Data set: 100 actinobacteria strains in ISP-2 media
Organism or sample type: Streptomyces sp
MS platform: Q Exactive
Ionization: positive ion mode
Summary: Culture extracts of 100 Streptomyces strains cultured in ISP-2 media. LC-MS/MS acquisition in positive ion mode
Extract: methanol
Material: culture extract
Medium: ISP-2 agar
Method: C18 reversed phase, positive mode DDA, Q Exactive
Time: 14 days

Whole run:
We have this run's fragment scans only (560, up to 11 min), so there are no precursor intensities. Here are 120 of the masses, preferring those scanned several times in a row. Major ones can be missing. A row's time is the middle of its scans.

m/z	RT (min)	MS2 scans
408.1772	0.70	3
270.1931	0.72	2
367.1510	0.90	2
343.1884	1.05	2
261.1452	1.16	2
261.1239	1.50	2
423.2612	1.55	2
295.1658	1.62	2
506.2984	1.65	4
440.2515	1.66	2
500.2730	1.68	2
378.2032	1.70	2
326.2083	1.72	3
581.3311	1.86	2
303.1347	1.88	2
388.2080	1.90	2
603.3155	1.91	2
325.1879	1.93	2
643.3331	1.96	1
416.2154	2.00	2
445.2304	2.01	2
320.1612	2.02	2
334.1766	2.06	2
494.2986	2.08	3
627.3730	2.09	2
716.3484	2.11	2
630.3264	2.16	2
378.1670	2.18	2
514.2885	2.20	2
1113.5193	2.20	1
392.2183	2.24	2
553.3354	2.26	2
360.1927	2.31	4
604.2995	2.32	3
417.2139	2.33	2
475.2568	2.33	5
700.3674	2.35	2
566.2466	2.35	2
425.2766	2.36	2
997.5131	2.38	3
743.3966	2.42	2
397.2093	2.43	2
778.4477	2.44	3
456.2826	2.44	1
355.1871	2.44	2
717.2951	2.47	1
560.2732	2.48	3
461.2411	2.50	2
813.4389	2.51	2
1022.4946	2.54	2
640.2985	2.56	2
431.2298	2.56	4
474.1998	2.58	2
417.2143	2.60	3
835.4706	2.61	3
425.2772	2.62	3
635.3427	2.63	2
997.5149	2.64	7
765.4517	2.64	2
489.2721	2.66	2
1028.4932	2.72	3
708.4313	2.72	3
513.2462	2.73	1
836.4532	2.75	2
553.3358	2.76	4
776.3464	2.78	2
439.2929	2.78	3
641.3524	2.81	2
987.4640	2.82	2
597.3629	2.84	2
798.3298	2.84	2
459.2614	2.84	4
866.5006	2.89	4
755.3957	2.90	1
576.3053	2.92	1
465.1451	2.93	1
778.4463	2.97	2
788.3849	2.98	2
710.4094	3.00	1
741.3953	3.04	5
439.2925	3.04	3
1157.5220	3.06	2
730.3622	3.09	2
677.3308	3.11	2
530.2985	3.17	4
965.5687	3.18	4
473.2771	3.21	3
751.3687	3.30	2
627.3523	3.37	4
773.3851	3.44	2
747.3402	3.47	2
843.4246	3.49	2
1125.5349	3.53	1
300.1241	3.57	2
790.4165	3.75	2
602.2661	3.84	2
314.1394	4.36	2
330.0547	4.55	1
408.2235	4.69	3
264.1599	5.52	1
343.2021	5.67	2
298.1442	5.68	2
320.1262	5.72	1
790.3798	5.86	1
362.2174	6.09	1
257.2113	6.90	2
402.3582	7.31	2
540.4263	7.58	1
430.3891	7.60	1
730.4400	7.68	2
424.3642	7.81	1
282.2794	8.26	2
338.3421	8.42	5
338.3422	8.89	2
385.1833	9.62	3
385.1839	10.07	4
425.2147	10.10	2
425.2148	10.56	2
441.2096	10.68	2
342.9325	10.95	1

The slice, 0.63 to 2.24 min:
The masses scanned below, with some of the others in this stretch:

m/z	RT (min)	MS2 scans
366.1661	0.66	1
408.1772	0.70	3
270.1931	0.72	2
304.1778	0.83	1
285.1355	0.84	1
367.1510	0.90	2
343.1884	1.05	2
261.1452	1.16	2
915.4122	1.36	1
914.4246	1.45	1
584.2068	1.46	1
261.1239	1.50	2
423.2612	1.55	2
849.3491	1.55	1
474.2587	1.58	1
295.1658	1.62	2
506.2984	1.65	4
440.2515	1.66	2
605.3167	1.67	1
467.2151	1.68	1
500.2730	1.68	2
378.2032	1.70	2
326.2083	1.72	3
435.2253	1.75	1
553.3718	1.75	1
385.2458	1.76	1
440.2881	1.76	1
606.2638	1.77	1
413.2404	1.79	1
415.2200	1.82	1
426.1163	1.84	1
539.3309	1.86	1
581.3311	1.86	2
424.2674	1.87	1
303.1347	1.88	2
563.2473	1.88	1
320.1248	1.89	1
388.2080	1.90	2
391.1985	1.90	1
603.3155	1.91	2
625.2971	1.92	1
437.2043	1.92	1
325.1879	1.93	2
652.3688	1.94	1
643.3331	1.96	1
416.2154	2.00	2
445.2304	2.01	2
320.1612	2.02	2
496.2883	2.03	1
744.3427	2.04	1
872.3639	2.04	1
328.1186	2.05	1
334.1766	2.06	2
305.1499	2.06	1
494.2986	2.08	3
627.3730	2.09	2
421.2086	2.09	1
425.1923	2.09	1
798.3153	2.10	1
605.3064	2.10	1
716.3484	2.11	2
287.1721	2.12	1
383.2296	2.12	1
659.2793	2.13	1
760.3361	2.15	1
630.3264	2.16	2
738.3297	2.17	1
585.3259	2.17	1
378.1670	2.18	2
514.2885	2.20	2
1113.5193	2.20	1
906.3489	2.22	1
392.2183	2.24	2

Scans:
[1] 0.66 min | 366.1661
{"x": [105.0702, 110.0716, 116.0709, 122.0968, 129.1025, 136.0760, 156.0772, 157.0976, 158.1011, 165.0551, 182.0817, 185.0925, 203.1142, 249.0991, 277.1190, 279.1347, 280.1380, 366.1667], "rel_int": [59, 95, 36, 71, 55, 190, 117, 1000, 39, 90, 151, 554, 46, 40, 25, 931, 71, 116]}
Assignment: [M+H]+ of C17H23N3O6; a weak lead is Ser-Pro-Tyr, NC(CO)C(=O)N1CCCC1C(=O)NC(Cc1ccc(O)cc1)C(=O)O or something close to it. (p = 0.65).
Annotated peaks:
  105.0702 C8H9+
  110.0716 C5H8N3+
  122.0968 C8H12N+
  129.1025 C6H13N2O+
  136.0760 C8H10NO+
  156.0772 C6H10N3O2+
  157.0976 C7H13N2O2+
  165.0551 C9H9O3+
  182.0817 C9H12NO3+ (C8H12N2O3 lost)
  185.0925 C8H13N2O3+ (C9H11NO3 lost)
  279.1347 C14H19N2O4+ (C3H5NO2 lost)
  366.1667 C17H24N3O6+ (precursor)

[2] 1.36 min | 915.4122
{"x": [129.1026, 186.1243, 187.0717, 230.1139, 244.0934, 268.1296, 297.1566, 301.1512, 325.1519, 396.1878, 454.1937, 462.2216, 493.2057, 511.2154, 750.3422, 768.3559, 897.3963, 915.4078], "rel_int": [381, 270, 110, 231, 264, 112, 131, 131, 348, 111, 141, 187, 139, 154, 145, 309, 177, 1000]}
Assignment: Low-mass fragments fit 129.1026 C6H13N2O+.

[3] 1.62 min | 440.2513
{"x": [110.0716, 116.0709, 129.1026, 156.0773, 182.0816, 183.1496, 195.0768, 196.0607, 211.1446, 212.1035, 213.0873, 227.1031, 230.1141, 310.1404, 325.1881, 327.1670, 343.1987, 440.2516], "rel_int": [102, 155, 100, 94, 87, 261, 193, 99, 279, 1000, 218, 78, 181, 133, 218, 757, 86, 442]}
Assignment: C20H34N5O6+; most likely C20H33N5O6 as [M+H]+. No structure assigned. (p = 0.94).
Annotated peaks:
  110.0716 C5H8N3+
  116.0709 C5H10NO2+
  129.1026 C6H13N2O+
  156.0773 C6H10N3O2+
  182.0816 C9H12NO3+
  183.1496 C10H19N2O+
  195.0768 C9H11N2O3+
  211.1446 C11H19N2O2+
  212.1035 C9H14N3O3+
  213.0873 C9H13N2O4+
  227.1031 C10H15N2O4+
  230.1141 C9H16N3O4+
  310.1404 C14H20N3O5+ (C6H14N2O lost)
  325.1881 C15H25N4O4+ (C5H9NO2 lost)
  327.1670 C14H23N4O5+ (C6H11NO lost)
  343.1987 C15H27N4O5+ (C5H7NO lost)
  440.2516 C20H34N5O6+ (precursor)
Possible structures for C20H33N5O6 [M+H]+ (probability):
  CCC(C)C(N)C(=O)N1CCCC1C(=O)NC(CC(N)=O)C(=O)N1CCCC1C(=O)O (in silico) 0.07
  CC(C)CC(N)C(=O)N1CCCC1C(=O)NC(CC(N)=O)C(=O)N1CCCC1C(=O)O (in silico) 0.05
  other 0.88

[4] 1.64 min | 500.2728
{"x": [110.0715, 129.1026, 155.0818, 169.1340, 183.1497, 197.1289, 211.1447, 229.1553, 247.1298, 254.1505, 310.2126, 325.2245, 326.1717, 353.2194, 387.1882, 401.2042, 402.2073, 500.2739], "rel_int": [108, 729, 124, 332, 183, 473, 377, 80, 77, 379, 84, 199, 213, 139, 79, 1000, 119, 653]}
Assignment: C22H38N5O8+; most likely C22H37N5O8 as [M+H]+. No structure assigned. (p = 0.98). Likely class: Polypeptides.
Annotated peaks:
  110.0715 C5H8N3+
  129.1026 C6H13N2O+
  155.0818 C7H11N2O2+
  169.1340 C9H17N2O+
  183.1497 C10H19N2O+
  197.1289 C10H17N2O2+
  211.1447 C11H19N2O2+
  229.1553 C11H21N2O3+
  247.1298 C10H19N2O5+
  254.1505 C12H20N3O3+
  310.2126 C16H28N3O3+ (C6H10N2O5 lost)
  325.2245 C16H29N4O3+ (C6H9NO5 lost)
  326.1717 C15H24N3O5+ (C7H14N2O3 lost)
  353.2194 C17H29N4O4+ (C5H9NO4 lost)
  387.1882 C16H27N4O7+ (C6H11NO lost)
  401.2042 C17H29N4O7+ (C5H9NO lost)
  500.2739 C22H38N5O8+ (precursor)

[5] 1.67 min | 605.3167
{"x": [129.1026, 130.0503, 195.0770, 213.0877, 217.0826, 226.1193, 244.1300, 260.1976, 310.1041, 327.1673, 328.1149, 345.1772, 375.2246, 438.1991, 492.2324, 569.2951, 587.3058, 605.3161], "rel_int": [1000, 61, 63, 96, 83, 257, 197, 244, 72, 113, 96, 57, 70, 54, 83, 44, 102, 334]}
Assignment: C25H45N6O11+; most likely C25H44N6O11 as [M+H]+. No structure assigned. (p = 0.93).
Annotated peaks:
  129.1026 C6H13N2O+
  130.0503 C5H8NO3+
  195.0770 C9H11N2O3+
  226.1193 C10H16N3O3+
  244.1300 C10H18N3O4+
  260.1976 C12H26N3O3+
  310.1041 C13H16N3O6+
  327.1673 C14H23N4O5+
  328.1149 C13H18N3O7+
  375.2246 C16H31N4O6+
  569.2951 C25H41N6O9+ (2 H2O lost)
  587.3058 C25H43N6O10+ (H2O lost)
  605.3161 C25H45N6O11+ (precursor)

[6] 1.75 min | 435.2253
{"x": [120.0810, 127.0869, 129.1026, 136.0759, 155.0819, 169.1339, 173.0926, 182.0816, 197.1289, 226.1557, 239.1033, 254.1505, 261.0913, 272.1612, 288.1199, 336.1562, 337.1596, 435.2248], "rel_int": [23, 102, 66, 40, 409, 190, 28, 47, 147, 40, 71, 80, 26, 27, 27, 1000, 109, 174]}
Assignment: C21H31N4O6+; most likely C21H30N4O6 as [M+H]+. No structure assigned. (p = 0.72).
Annotated peaks:
  127.0869 C6H11N2O+
  129.1026 C6H13N2O+
  136.0759 C8H10NO+
  155.0819 C7H11N2O2+
  169.1339 C9H17N2O+
  182.0816 C9H12NO3+
  197.1289 C10H17N2O2+
  239.1033 C11H15N2O4+ (C10H16N2O2 lost)
  254.1505 C12H20N3O3+ (C9H11NO3 lost)
  336.1562 C16H22N3O5+ (C5H9NO lost)
  435.2248 C21H31N4O6+ (precursor)
Possible structures for C21H30N4O6 [M+H]+ (probability):
  CC(C)C(N)C(=O)N1CCCC1C(=O)NCC(=O)NC(Cc1ccc(O)cc1)C(=O)O (in silico) 0.10
  other 0.90

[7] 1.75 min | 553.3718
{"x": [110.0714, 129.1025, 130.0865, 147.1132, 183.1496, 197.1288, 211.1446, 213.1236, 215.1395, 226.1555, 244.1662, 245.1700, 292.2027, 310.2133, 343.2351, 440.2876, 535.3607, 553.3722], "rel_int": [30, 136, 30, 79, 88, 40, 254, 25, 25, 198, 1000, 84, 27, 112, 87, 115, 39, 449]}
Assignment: C27H49N6O6+; most likely C27H48N6O6 as [M+H]+. No structure assigned. (p = 0.84). Likely class: Polypeptides.
Annotated peaks:
  129.1025 C6H13N2O+
  147.1132 C6H15N2O2+
  183.1496 C10H19N2O+
  211.1446 C11H19N2O2+
  226.1555 C11H20N3O2+
  244.1662 C11H22N3O3+
  310.2133 C16H28N3O3+
  343.2351 C16H31N4O4+
  440.2876 C21H38N5O5+ (C6H11NO lost)
  553.3722 C27H49N6O6+ (precursor)
Possible structures for C27H48N6O6 [M+H]+ (probability):
  CCC(C)C(NC(=O)C1CCCN1)C(=O)NC(C(=O)N1CCCC1C(=O)NC(CCCCN)C(=O)O)C(C)C (in silico) 0.08
  CC(C)CC(NC(=O)C(NC(=O)C1CCCN1)C(C)C)C(=O)N1CCCC1C(=O)NC(CCCCN)C(=O)O (in silico) 0.05
  other 0.87

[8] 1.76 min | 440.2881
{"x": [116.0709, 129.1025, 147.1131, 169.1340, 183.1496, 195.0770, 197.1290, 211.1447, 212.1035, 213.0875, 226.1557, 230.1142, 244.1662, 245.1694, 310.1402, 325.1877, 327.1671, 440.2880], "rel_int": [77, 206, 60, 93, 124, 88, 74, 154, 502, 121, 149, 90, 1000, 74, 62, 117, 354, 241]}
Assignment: C21H38N5O5+; most likely C21H37N5O5 as [M+H]+. No structure assigned. (p = 0.84).
Annotated peaks:
  116.0709 C5H10NO2+
  129.1025 C6H13N2O+
  147.1131 C6H15N2O2+
  169.1340 C9H17N2O+
  183.1496 C10H19N2O+
  195.0770 C9H11N2O3+
  197.1290 C10H17N2O2+
  211.1447 C11H19N2O2+
  212.1035 C9H14N3O3+
  213.0875 C9H13N2O4+
  226.1557 C11H20N3O2+
  230.1142 C9H16N3O4+
  244.1662 C11H22N3O3+ (C10H16N2O2 lost)
  310.1402 C14H20N3O5+ (C7H18N2 lost)
  325.1877 C15H25N4O4+ (C6H13NO lost)
  327.1671 C14H23N4O5+ (C7H15N lost)
  440.2880 C21H38N5O5+ (precursor)
Possible structures for C21H37N5O5 [M+H]+ (probability):
  CC(C)C(NC(=O)C1CCCN1)C(=O)N1CCCC1C(=O)NC(CCCCN)C(=O)O (in silico) 0.10
  other 0.90

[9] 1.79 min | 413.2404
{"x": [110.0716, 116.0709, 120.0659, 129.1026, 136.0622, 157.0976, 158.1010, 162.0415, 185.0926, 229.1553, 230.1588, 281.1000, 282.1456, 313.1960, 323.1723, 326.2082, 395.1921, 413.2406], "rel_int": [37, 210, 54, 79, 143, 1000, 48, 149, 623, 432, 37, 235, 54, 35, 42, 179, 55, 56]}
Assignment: Tentative composition C19H33N4O6+. (p = 0.58).
Annotated peaks:
  116.0709 C5H10NO2+
  120.0659 C4H10NO3+
  129.1026 C6H13N2O+
  136.0622 C7H8N2O+•
  157.0976 C7H13N2O2+
  162.0415 C8H6N2O2+•
  185.0926 C8H13N2O3+
  229.1553 C11H21N2O3+ (C8H12N2O3 lost)
  281.1000 C12H15N3O5+•
  282.1456 C13H20N3O4+ (C6H13NO2 lost)
  323.1723 C15H23N4O4+ (C4H10O2 lost)
  326.2082 C16H28N3O4+ (C3H5NO2 lost)
  413.2406 C19H33N4O6+ (precursor)

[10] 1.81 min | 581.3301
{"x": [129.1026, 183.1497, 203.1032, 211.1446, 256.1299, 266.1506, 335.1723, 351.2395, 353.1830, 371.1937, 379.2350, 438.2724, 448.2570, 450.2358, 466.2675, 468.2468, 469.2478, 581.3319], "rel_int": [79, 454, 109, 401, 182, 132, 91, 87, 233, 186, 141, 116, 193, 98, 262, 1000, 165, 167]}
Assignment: Low-mass fragments fit 129.1026 C6H13N2O+.

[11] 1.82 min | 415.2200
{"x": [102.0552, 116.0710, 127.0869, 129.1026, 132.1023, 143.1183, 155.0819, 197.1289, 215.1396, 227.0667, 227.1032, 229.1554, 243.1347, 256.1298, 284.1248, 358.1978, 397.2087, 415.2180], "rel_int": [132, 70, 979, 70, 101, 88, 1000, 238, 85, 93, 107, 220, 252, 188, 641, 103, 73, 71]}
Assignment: C18H31N4O7+; most likely C18H30N4O7 as [M+H]+. No structure assigned. (p = 0.99). Likely class: Polypeptides.
Annotated peaks:
  102.0552 C4H8NO2+
  116.0710 C5H10NO2+
  127.0869 C6H11N2O+
  129.1026 C6H13N2O+
  132.1023 C6H14NO2+
  143.1183 C7H15N2O+
  155.0819 C7H11N2O2+
  197.1289 C10H17N2O2+
  215.1396 C10H19N2O3+
  227.0667 C9H11N2O5+ (C9H20N2O2 lost)
  227.1032 C10H15N2O4+ (C8H16N2O3 lost)
  229.1554 C11H21N2O3+ (C7H10N2O4 lost)
  243.1347 C11H19N2O4+ (C7H12N2O3 lost)
  256.1298 C11H18N3O4+ (C7H13NO3 lost)
  284.1248 C12H18N3O5+ (C6H13NO2 lost)
  358.1978 C16H28N3O6+ (C2H3NO lost)
  397.2087 C18H29N4O6+ (H2O lost)
  415.2180 C18H31N4O7+ (precursor)

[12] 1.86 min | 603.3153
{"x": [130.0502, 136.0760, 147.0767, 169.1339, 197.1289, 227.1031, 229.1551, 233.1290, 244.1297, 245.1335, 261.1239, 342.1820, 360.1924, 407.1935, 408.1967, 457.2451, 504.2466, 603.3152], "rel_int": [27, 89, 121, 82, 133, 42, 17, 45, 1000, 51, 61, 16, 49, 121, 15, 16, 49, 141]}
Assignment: [M+H]+ of C29H42N6O8; probably CC(C)C(N)C(=O)N1CCCC1C(=O)NC(Cc1ccc(O)cc1)C(=O)N1CCCC1C(=O)NC(CCC(N)=O)C(=O)O or a near isomer. (p = 0.77). Likely class: Polypeptides.
Annotated peaks:
  136.0760 C8H10NO+
  147.0767 C5H11N2O3+
  169.1339 C9H17N2O+
  197.1289 C10H17N2O2+
  233.1290 C13H17N2O2+
  244.1297 C10H18N3O4+
  261.1239 C14H17N2O3+
  360.1924 C19H26N3O4+
  407.1935 C19H27N4O6+ (C10H16N2O2 lost)
  504.2466 C24H34N5O7+ (C5H9NO lost)
  603.3152 C29H43N6O8+ (precursor)

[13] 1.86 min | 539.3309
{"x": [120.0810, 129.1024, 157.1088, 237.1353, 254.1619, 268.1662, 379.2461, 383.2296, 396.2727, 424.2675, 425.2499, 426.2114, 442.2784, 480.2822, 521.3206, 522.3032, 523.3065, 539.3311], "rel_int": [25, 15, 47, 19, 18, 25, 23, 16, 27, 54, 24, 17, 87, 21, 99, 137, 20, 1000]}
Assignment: Formula candidates: C24H43N8O6+, score 0.84; C23H47N4O10+, score 0.15. The first would be C24H42N8O6 as [M+H]+. Assuming C24H43N8O6+: fragment formulas: 522.3032 C24H40N7O6+, 521.3206 C24H41N8O5+, 480.2822 C23H38N5O6+, 442.2784 C19H36N7O5+, 426.2114 C17H28N7O6+, 425.2499 C19H33N6O5+, 383.2296 C18H31N4O5+, 268.1662 C13H22N3O3+, 254.1619 C11H20N5O2+, 237.1353 C11H17N4O2+, 157.1088 C6H13N4O+, 129.1024 C6H13N2O+, 120.0810 C8H10N+. Mass differences fit NH3 to 522.3032, H2O to 521.3206.

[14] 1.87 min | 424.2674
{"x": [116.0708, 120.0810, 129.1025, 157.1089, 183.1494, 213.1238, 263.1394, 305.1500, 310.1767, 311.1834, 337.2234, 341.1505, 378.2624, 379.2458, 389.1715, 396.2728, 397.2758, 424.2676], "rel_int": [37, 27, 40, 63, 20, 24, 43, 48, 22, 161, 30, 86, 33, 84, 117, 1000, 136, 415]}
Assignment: Tentative composition C21H39NNaO6+. (p = 0.71).
Annotated peaks:
  311.1834 C15H28NaO5+ (C6H11NO lost)
  379.2458 C20H36NaO5+ (CH3NO lost)
  396.2728 C20H39NNaO5+ (CO lost)
  424.2676 C21H39NNaO6+ (precursor)

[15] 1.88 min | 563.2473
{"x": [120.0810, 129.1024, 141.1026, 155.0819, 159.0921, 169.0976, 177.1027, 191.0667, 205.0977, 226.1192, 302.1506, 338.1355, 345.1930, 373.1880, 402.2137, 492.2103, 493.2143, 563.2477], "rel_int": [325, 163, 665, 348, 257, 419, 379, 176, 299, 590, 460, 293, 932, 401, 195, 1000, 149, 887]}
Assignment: C25H35N6O9+; most likely C25H34N6O9 as [M+H]+. No structure assigned. (p = 0.84). Likely class: Polypeptides. This scan alone may not settle the call.
Annotated peaks:
  120.0810 C8H10N+
  129.1024 C6H13N2O+
  141.1026 C7H13N2O+
  155.0819 C7H11N2O2+
  159.0921 C10H11N2+
  169.0976 C8H13N2O2+
  177.1027 C10H13N2O+
  205.0977 C11H13N2O2+
  226.1192 C10H16N3O3+
  302.1506 C16H20N3O3+
  338.1355 C15H20N3O6+
  345.1930 C18H25N4O3+
  373.1880 C19H25N4O4+ (C6H10N2O5 lost)
  492.2103 C22H30N5O8+ (C3H5NO lost)
  563.2477 C25H35N6O9+ (precursor)
Possible structures for C25H34N6O9 [M+H]+ (probability):
  NCC(=O)N1CCCC1C(=O)NC(Cc1ccccc1)C(=O)NC(CC(=O)O)C(=O)NC(CCC(N)=O)C(=O)O (in silico) 0.20
  other 0.80

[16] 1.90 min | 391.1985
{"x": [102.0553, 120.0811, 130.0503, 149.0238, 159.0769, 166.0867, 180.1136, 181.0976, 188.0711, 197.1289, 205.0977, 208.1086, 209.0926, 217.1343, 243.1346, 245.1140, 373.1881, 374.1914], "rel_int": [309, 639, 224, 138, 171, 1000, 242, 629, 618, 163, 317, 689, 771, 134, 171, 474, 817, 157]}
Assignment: C19H27N4O5+; most likely C19H26N4O5 as [M+H]+. No structure assigned. (p = 0.98).
Annotated peaks:
  102.0553 C4H8NO2+
  120.0811 C8H10N+
  130.0503 C5H8NO3+
  149.0238 C8H5O3+
  159.0769 C6H11N2O3+
  166.0867 C9H12NO2+
  180.1136 C9H14N3O+
  181.0976 C9H13N2O2+
  188.0711 C11H10NO2+
  197.1289 C10H17N2O2+ (C9H10N2O3 lost)
  205.0977 C11H13N2O2+ (C8H14N2O3 lost)
  208.1086 C10H14N3O2+ (C9H13NO3 lost)
  209.0926 C10H13N2O3+ (C9H14N2O2 lost)
  217.1343 C13H17N2O+ (C6H10N2O4 lost)
  243.1346 C11H19N2O4+ (C8H8N2O lost)
  245.1140 C10H17N2O5+ (C9H10N2 lost)
  373.1881 C19H25N4O4+ (H2O lost)

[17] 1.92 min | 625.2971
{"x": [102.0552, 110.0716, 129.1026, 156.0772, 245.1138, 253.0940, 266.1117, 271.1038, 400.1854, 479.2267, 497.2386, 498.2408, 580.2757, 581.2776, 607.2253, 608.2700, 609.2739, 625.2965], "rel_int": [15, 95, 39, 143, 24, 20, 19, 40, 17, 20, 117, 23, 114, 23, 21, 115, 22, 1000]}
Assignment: Appears at about the same time as scan 12, and together they fit one molecule, C29H42N6O8, as [M+H]+ there and [M+Na]+ here. The ion is then C29H42N6NaO8+.
Annotated peaks:
  102.0552 C4H8NO2+
  110.0716 C5H8N3+
  129.1026 C6H13N2O+
  156.0772 C6H10N3O2+
  266.1117 C10H17N3NaO4+
  271.1038 C10H15N4O5+
  580.2757 C28H39N5NaO7+ (CH3NO lost)
  608.2700 C29H39N5NaO8+ (NH3 lost)
  625.2965 C29H42N6NaO8+ (precursor)

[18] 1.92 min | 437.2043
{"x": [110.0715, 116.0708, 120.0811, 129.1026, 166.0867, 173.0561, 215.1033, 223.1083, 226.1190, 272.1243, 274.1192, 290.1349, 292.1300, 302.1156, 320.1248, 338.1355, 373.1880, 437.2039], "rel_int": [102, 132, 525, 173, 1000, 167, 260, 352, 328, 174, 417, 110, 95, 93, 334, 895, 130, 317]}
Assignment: C20H29N4O7+; most likely C20H28N4O7 as [M+H]+. No structure assigned. (p = 0.99).
Annotated peaks:
  110.0715 C5H8N3+
  116.0708 C5H10NO2+
  120.0811 C8H10N+
  129.1026 C6H13N2O+
  166.0867 C9H12NO2+
  173.0561 C6H9N2O4+
  215.1033 C9H15N2O4+
  223.1083 C11H15N2O3+
  226.1190 C10H16N3O3+
  272.1243 C11H18N3O5+ (C9H11NO2 lost)
  274.1192 C14H16N3O3+ (C6H13NO4 lost)
  290.1349 C11H20N3O6+ (C9H9NO lost)
  292.1300 C14H18N3O4+ (C6H11NO3 lost)
  320.1248 C15H18N3O5+ (C5H11NO2 lost)
  338.1355 C15H20N3O6+ (C5H9NO lost)
  373.1880 C19H25N4O4+ (CH2O2 + H2O lost)
  437.2039 C20H29N4O7+ (precursor)

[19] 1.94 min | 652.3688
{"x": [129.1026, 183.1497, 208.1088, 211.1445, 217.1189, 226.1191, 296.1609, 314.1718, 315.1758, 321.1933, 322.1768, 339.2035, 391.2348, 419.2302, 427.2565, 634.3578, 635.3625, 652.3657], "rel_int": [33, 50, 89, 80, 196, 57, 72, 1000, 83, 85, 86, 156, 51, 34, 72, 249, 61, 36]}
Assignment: C30H50N7O9+; most likely C30H49N7O9 as [M+H]+. No structure assigned. (p = 0.95). Likely class: Polypeptides.
Annotated peaks:
  183.1497 C10H19N2O+
  208.1088 C10H14N3O2+
  211.1445 C11H19N2O2+
  226.1191 C10H16N3O3+
  339.2035 C16H27N4O4+
  634.3578 C30H48N7O8+ (H2O lost)
  652.3657 C30H50N7O9+ (precursor)
Possible structures for C30H49N7O9 [M+H]+ (probability):
  CC(C)CC(NC(=O)C1CCCN1C(=O)C(N)CCC(N)=O)C(=O)N1CCCC1C(=O)N1CCCC1C(=O)NC(C(=O)O)C(C)O (in silico) 0.16
  other 0.84

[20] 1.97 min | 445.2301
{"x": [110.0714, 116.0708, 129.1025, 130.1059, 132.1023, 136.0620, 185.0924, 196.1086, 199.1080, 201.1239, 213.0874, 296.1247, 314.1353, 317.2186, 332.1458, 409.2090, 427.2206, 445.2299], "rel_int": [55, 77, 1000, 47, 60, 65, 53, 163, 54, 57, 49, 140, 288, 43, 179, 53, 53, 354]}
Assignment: Formula candidates: C19H33N4O8+, score 0.77. The first would be C19H32N4O8 as [M+H]+. Assuming C19H33N4O8+: fragments: 427.2206 C19H31N4O7+, 409.2090 C19H29N4O6+, 332.1458 C13H22N3O7+, 317.2186 C14H29N4O4+, 314.1353 C13H20N3O6+, 296.1247 C13H18N3O5+, 213.0874 C9H13N2O4+, 201.1239 C9H17N2O3+, 199.1080 C9H15N2O3+, 196.1086 C9H14N3O2+, 185.0924 C8H13N2O3+, 132.1023 C6H14NO2+, 129.1025 C6H13N2O+, 116.0708 C5H10NO2+, 110.0714 C5H8N3+.

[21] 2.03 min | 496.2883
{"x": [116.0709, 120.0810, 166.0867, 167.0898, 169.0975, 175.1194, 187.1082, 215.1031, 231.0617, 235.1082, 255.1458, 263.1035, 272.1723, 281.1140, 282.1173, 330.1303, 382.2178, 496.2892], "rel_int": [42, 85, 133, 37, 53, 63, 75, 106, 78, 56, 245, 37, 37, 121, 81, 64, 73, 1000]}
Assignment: C22H38N7O6+; most likely C22H37N7O6 as [M+H]+. No structure assigned. (p = 0.94).
Annotated peaks:
  116.0709 C5H10NO2+
  120.0810 C8H10N+
  166.0867 C9H12NO2+
  169.0975 C8H13N2O2+
  175.1194 C6H15N4O2+
  187.1082 C8H15N2O3+
  235.1082 C12H15N2O3+
  255.1458 C11H19N4O3+
  272.1723 C11H22N5O3+
  281.1140 C13H17N2O5+
  382.2178 C16H28N7O4+ (C6H10O2 lost)
  496.2892 C22H38N7O6+ (precursor)

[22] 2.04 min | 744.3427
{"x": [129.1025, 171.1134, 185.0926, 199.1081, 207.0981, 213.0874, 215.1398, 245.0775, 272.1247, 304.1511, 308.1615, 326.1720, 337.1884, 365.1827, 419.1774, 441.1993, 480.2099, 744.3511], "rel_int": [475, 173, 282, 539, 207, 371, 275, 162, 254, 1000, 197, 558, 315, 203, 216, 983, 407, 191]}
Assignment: Low-mass fragments fit 129.1025 C6H13N2O+.

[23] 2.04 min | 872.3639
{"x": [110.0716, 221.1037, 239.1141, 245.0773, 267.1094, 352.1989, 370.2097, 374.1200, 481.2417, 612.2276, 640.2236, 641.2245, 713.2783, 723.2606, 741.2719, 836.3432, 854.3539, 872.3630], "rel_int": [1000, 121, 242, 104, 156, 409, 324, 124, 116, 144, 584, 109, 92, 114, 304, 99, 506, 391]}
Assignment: Mass differences fit H2O to 854.3539.

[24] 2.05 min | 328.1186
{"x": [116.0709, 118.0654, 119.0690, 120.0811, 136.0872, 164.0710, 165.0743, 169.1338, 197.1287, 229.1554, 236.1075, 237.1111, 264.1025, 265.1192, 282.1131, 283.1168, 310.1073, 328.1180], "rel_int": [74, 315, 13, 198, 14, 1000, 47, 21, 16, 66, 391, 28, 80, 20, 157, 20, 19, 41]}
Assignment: C18H18NO5+; most likely C18H17NO5 as [M+H]+. No structure assigned. (p = 0.97). Likely class: Carboxylic acids and derivatives.
Annotated peaks:
  116.0709 C5H10NO2+
  118.0654 C8H8N+
  120.0811 C8H10N+
  164.0710 C9H10NO2+ (C9H8O3 lost)
  236.1075 C16H14NO+ (C2H4O4 lost)
  264.1025 C17H14NO2+ (CH2O2 + H2O lost)
  282.1131 C17H16NO3+ (CH2O2 lost)
  328.1180 C18H18NO5+ (precursor)
Possible structures for C18H17NO5 [M+H]+ (probability):
  O=C(O)C(Cc1ccccc1)NC(=O)C(C(=O)O)c1ccccc1 (in silico) 0.10
  other 0.90

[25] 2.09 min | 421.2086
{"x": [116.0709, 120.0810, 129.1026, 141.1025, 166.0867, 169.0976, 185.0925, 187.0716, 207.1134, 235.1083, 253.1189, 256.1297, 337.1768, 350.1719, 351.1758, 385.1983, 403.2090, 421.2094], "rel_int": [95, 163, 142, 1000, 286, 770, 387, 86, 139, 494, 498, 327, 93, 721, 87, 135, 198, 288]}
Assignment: C20H29N4O6+; most likely C20H28N4O6 as [M+H]+. No structure assigned. (p = 0.97).
Annotated peaks:
  116.0709 C5H10NO2+
  120.0810 C8H10N+
  129.1026 C6H13N2O+
  141.1025 C7H13N2O+
  166.0867 C9H12NO2+
  169.0976 C8H13N2O2+
  185.0925 C8H13N2O3+
  187.0716 C7H11N2O4+
  207.1134 C11H15N2O2+
  235.1083 C12H15N2O3+ (C8H14N2O3 lost)
  253.1189 C12H17N2O4+ (C8H12N2O2 lost)
  256.1297 C11H18N3O4+ (C9H11NO2 lost)
  337.1768 C17H25N2O5+ (C3H4N2O lost)
  350.1719 C17H24N3O5+ (C3H5NO lost)
  421.2094 C20H29N4O6+ (precursor)
Possible structures for C20H28N4O6 [M+H]+ (probability):
  CC(N)C(=O)N1CCCC1C(=O)NC(CO)C(=O)NC(Cc1ccccc1)C(=O)O (in silico) 0.22
  other 0.78

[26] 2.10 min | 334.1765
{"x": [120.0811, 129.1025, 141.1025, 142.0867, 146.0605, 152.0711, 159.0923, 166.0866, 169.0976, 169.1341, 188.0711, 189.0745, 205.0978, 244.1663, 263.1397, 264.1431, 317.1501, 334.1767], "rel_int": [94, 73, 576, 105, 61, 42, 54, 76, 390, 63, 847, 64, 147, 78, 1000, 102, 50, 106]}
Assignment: C17H24N3O4+; most likely C17H23N3O4 as [M+H]+. No structure assigned. (p = 0.96).
Annotated peaks:
  120.0811 C8H10N+
  129.1025 C6H13N2O+
  141.1025 C7H13N2O+ (C10H11NO3 lost)
  142.0867 C7H12NO2+ (C10H12N2O2 lost)
  146.0605 C9H8NO+ (C8H16N2O3 lost)
  152.0711 C8H10NO2+ (C9H14N2O2 lost)
  159.0923 C10H11N2+ (C7H13NO4 lost)
  166.0866 C9H12NO2+ (C8H12N2O2 lost)
  169.0976 C8H13N2O2+ (C9H11NO2 lost)
  169.1341 C9H17N2O+ (C8H7NO3 lost)
  188.0711 C11H10NO2+ (C6H14N2O2 lost)
  205.0978 C11H13N2O2+ (C6H11NO2 lost)
  263.1397 C14H19N2O3+ (C3H5NO lost)
  317.1501 C17H21N2O4+ (NH3 lost)
  334.1767 C17H24N3O4+ (precursor)

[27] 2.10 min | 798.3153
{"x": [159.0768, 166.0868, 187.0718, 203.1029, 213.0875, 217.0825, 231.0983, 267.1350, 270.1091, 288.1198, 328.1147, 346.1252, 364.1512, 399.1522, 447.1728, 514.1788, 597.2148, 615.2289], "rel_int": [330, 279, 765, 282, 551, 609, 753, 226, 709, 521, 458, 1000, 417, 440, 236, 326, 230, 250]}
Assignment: C33H48N7O16+; most likely C33H47N7O16 as [M+H]+. No structure assigned. (p = 0.98).
Annotated peaks:
  159.0768 C6H11N2O3+
  166.0868 C9H12NO2+
  399.1522 C16H23N4O8+

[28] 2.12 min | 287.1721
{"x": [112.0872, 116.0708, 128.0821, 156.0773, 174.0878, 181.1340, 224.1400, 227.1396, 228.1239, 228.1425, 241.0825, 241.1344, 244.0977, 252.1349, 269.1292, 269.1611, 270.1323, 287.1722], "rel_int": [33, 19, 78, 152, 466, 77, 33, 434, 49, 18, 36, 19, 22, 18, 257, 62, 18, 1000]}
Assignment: C12H23N4O4+; most likely C12H22N4O4 as [M+H]+. No structure assigned. (p = 0.94). Likely class: Carboxylic acids and derivatives.
Annotated peaks:
  112.0872 C5H10N3+ (C7H13NO4 lost)
  116.0708 C5H10NO2+ (C7H13N3O2 lost)
  128.0821 C5H10N3O+ (C7H13NO3 lost)
  156.0773 C6H10N3O2+ (C6H13NO2 lost)
  174.0878 C6H12N3O3+ (C6H11NO lost)
  181.1340 C10H17N2O+ (C2H6N2O3 lost)
  224.1400 C11H18N3O2+ (CH5NO2 lost)
  227.1396 C11H19N2O3+ (CH4N2O lost)
  228.1239 C11H18NO4+ (CH5N3 lost)
  269.1611 C12H21N4O3+ (H2O lost)
  287.1722 C12H23N4O4+ (precursor)

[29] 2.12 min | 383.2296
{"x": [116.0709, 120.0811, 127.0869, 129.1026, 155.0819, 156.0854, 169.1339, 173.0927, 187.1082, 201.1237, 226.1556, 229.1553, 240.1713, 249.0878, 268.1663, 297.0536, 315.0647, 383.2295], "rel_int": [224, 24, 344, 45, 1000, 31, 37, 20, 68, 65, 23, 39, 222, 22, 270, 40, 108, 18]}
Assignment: C18H31N4O5+; most likely C18H30N4O5 as [M+H]+. No structure assigned. (p = 0.97). Likely class: Polypeptides.
Annotated peaks:
  116.0709 C5H10NO2+
  127.0869 C6H11N2O+
  129.1026 C6H13N2O+
  155.0819 C7H11N2O2+
  187.1082 C8H15N2O3+ (C10H16N2O2 lost)
  201.1237 C9H17N2O3+ (C9H14N2O2 lost)
  240.1713 C12H22N3O2+ (C6H9NO3 lost)
  268.1663 C13H22N3O3+ (C5H9NO2 lost)
  383.2295 C18H31N4O5+ (precursor)
Possible structures for C18H30N4O5 [M+H]+ (probability):
  CCC(C)C(NC(=O)C1CCCN1C(=O)CN)C(=O)N1CCCC1C(=O)O 0.16
  CC(C)CC(NC(=O)C1CCCN1C(=O)CN)C(=O)N1CCCC1C(=O)O (in silico) 0.04
  other 0.80

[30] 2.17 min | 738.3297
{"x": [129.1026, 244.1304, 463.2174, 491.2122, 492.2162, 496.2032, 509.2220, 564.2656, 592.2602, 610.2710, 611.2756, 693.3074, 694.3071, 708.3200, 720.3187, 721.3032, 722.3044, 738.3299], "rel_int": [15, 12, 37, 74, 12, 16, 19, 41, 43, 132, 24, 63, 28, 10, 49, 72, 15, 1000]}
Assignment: C30H49N7NaO13+; most likely C30H49N7O13 as [M+Na]+. No structure assigned. (p = 0.82).
Annotated peaks:
  129.1026 C6H13N2O+
  693.3074 C29H46N6NaO12+ (CH3NO lost)
  708.3200 C29H47N7NaO12+ (CH2O lost)
  720.3187 C30H47N7NaO12+ (H2O lost)
  721.3032 C30H46N6NaO13+ (NH3 lost)
  738.3299 C30H49N7NaO13+ (precursor)

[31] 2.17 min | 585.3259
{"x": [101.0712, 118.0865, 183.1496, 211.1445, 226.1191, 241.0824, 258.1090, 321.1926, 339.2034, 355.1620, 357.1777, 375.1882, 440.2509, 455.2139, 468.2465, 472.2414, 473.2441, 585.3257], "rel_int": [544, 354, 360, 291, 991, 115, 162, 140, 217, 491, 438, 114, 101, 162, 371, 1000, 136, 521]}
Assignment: C26H45N6O9+; most likely C26H44N6O9 as [M+H]+. No structure assigned. (p = 1.00).
Annotated peaks:
  101.0712 C4H9N2O+
  118.0865 C5H12NO2+
  183.1496 C10H19N2O+
  211.1445 C11H19N2O2+
  226.1191 C10H16N3O3+
  258.1090 C10H16N3O5+
  339.2034 C16H27N4O4+
  355.1620 C15H23N4O6+
  357.1777 C15H25N4O6+
  375.1882 C15H27N4O7+
  440.2509 C20H34N5O6+ (C6H11NO3 lost)
  455.2139 C20H31N4O8+ (C6H14N2O lost)
  468.2465 C21H34N5O7+ (C5H11NO2 lost)
  472.2414 C20H34N5O8+ (C6H11NO lost)
  585.3257 C26H45N6O9+ (precursor)
Possible structures for C26H44N6O9 [M+H]+ (probability):
  CC(C)CC(N)C(=O)N1CCCC1C(=O)NC(CCC(N)=O)C(=O)NC(CCC(=O)O)C(=O)NC(C(=O)O)C(C)C (in silico) 0.11
  CCC(C)C(N)C(=O)N1CCCC1C(=O)NC(CCC(N)=O)C(=O)NC(CCC(=O)O)C(=O)NC(C(=O)O)C(C)C (in silico) 0.06
  other 0.83

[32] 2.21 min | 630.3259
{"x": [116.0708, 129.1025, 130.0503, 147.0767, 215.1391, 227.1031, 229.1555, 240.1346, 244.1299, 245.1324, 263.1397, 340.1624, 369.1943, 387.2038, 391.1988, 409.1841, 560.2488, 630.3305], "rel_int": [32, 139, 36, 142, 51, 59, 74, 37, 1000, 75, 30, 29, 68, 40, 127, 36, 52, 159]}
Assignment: C30H44N7O8+; most likely C30H43N7O8 as [M+H]+. No structure assigned. This scan alone may not settle the call. (p = 0.72).
Annotated peaks:
  129.1025 C6H13N2O+
  147.0767 C5H11N2O3+
  215.1391 C10H19N2O3+
  229.1555 C11H21N2O3+
  391.1988 C19H27N4O5+
  560.2488 C25H34N7O8+ (C5H10 lost)
  630.3305 C30H44N7O8+ (precursor)
Possible structures for C30H43N7O8 [M+H]+ (probability):
  NCCCCC(NC(=O)C1CCC(=O)N1)C(=O)NC(Cc1ccccc1)C(=O)N1CCCC1C(=O)NC(CCC(N)=O)C(=O)O (in silico) 0.16
  other 0.84

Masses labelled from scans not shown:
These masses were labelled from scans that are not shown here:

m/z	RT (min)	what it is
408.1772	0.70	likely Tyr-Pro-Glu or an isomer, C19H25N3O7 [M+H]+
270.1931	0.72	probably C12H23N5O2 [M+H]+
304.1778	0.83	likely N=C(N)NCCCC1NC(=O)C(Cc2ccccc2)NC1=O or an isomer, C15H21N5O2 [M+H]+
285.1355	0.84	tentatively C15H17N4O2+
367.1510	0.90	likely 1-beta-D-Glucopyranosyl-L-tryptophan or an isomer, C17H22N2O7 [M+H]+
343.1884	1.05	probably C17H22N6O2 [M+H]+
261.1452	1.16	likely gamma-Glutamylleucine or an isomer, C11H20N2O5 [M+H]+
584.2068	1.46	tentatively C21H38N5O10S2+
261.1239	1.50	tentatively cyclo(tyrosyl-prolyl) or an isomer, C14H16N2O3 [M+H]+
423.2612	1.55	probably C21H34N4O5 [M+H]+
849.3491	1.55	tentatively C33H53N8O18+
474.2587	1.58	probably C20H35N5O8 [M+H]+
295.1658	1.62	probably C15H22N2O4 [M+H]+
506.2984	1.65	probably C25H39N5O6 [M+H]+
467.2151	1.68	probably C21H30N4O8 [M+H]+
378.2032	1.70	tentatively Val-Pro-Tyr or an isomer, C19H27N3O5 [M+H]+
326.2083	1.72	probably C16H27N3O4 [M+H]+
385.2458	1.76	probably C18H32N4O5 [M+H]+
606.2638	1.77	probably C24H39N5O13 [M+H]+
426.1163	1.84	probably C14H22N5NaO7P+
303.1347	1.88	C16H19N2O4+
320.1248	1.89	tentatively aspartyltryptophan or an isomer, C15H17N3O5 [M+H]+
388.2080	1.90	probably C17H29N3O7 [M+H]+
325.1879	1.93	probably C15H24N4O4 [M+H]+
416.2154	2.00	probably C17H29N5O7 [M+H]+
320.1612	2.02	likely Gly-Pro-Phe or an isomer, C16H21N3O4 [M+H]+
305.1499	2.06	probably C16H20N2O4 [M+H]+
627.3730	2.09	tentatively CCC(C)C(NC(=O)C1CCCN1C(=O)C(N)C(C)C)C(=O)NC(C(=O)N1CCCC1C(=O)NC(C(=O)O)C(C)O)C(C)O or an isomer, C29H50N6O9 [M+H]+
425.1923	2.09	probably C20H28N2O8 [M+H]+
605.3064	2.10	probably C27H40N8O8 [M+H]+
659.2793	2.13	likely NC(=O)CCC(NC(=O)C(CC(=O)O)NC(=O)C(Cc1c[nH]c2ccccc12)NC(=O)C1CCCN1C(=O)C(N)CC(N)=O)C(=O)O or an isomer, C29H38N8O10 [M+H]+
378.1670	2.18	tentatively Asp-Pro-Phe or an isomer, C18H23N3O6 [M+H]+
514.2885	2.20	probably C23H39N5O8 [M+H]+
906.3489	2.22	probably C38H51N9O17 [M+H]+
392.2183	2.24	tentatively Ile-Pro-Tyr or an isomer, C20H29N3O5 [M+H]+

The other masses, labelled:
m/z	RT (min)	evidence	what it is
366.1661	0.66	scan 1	tentatively Ser-Pro-Tyr or an isomer, C17H23N3O6 [M+H]+
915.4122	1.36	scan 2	unknown
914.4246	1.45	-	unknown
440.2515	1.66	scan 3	probably C20H33N5O6 [M+H]+
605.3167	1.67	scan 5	probably C25H44N6O11 [M+H]+
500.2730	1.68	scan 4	probably C22H37N5O8 [M+H]+
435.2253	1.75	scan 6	probably C21H30N4O6 [M+H]+
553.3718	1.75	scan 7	probably C27H48N6O6 [M+H]+
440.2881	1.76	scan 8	probably C21H37N5O5 [M+H]+
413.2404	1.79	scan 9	tentatively C19H33N4O6+
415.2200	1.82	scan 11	probably C18H30N4O7 [M+H]+
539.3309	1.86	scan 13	unknown
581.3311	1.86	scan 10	unknown
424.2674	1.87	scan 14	tentatively C21H39NNaO6+
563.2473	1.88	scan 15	probably C25H34N6O9 [M+H]+
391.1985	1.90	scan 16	probably C19H26N4O5 [M+H]+
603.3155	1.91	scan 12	likely CC(C)C(N)C(=O)N1CCCC1C(=O)NC(Cc1ccc(O)cc1)C(=O)N1CCCC1C(=O)NC(CCC(N)=O)C(=O)O or an isomer, C29H42N6O8 [M+H]+
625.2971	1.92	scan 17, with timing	probably [M+Na]+ of the molecule that gives 603.3155 (C29H42N6O8)
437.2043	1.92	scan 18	probably C20H28N4O7 [M+H]+
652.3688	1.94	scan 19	probably C30H49N7O9 [M+H]+
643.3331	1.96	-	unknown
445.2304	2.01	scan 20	unknown
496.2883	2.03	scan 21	probably C22H37N7O6 [M+H]+
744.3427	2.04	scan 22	unknown
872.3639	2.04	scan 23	unknown
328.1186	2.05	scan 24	probably C18H17NO5 [M+H]+
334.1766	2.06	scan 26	probably C17H23N3O4 [M+H]+
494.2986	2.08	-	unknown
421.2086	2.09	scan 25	probably C20H28N4O6 [M+H]+
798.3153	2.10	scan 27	probably C33H47N7O16 [M+H]+
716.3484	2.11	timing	probably [M+H]+ of the molecule that gives 738.3297 (C30H49N7O13)
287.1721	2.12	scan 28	probably C12H22N4O4 [M+H]+
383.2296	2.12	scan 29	probably C18H30N4O5 [M+H]+
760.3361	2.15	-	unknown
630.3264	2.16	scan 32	probably C30H43N7O8 [M+H]+
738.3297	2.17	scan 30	probably C30H49N7O13 [M+Na]+
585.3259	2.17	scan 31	probably C26H44N6O9 [M+H]+
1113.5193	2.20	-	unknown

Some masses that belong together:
- At 1.91 min, 2 masses probably come from one molecule, likely CC(C)C(N)C(=O)N1CCCC1C(=O)NC(Cc1ccc(O)cc1)C(=O)N1CCCC1C(=O)NC(CCC(N)=O)C(=O)O or an isomer (C29H42N6O8): 603.3155 [M+H]+ and 625.2971 [M+Na]+.
- At 2.17 min, 2 masses probably come from one molecule, C30H49N7O13: 738.3297 [M+Na]+ and 716.3484 [M+H]+.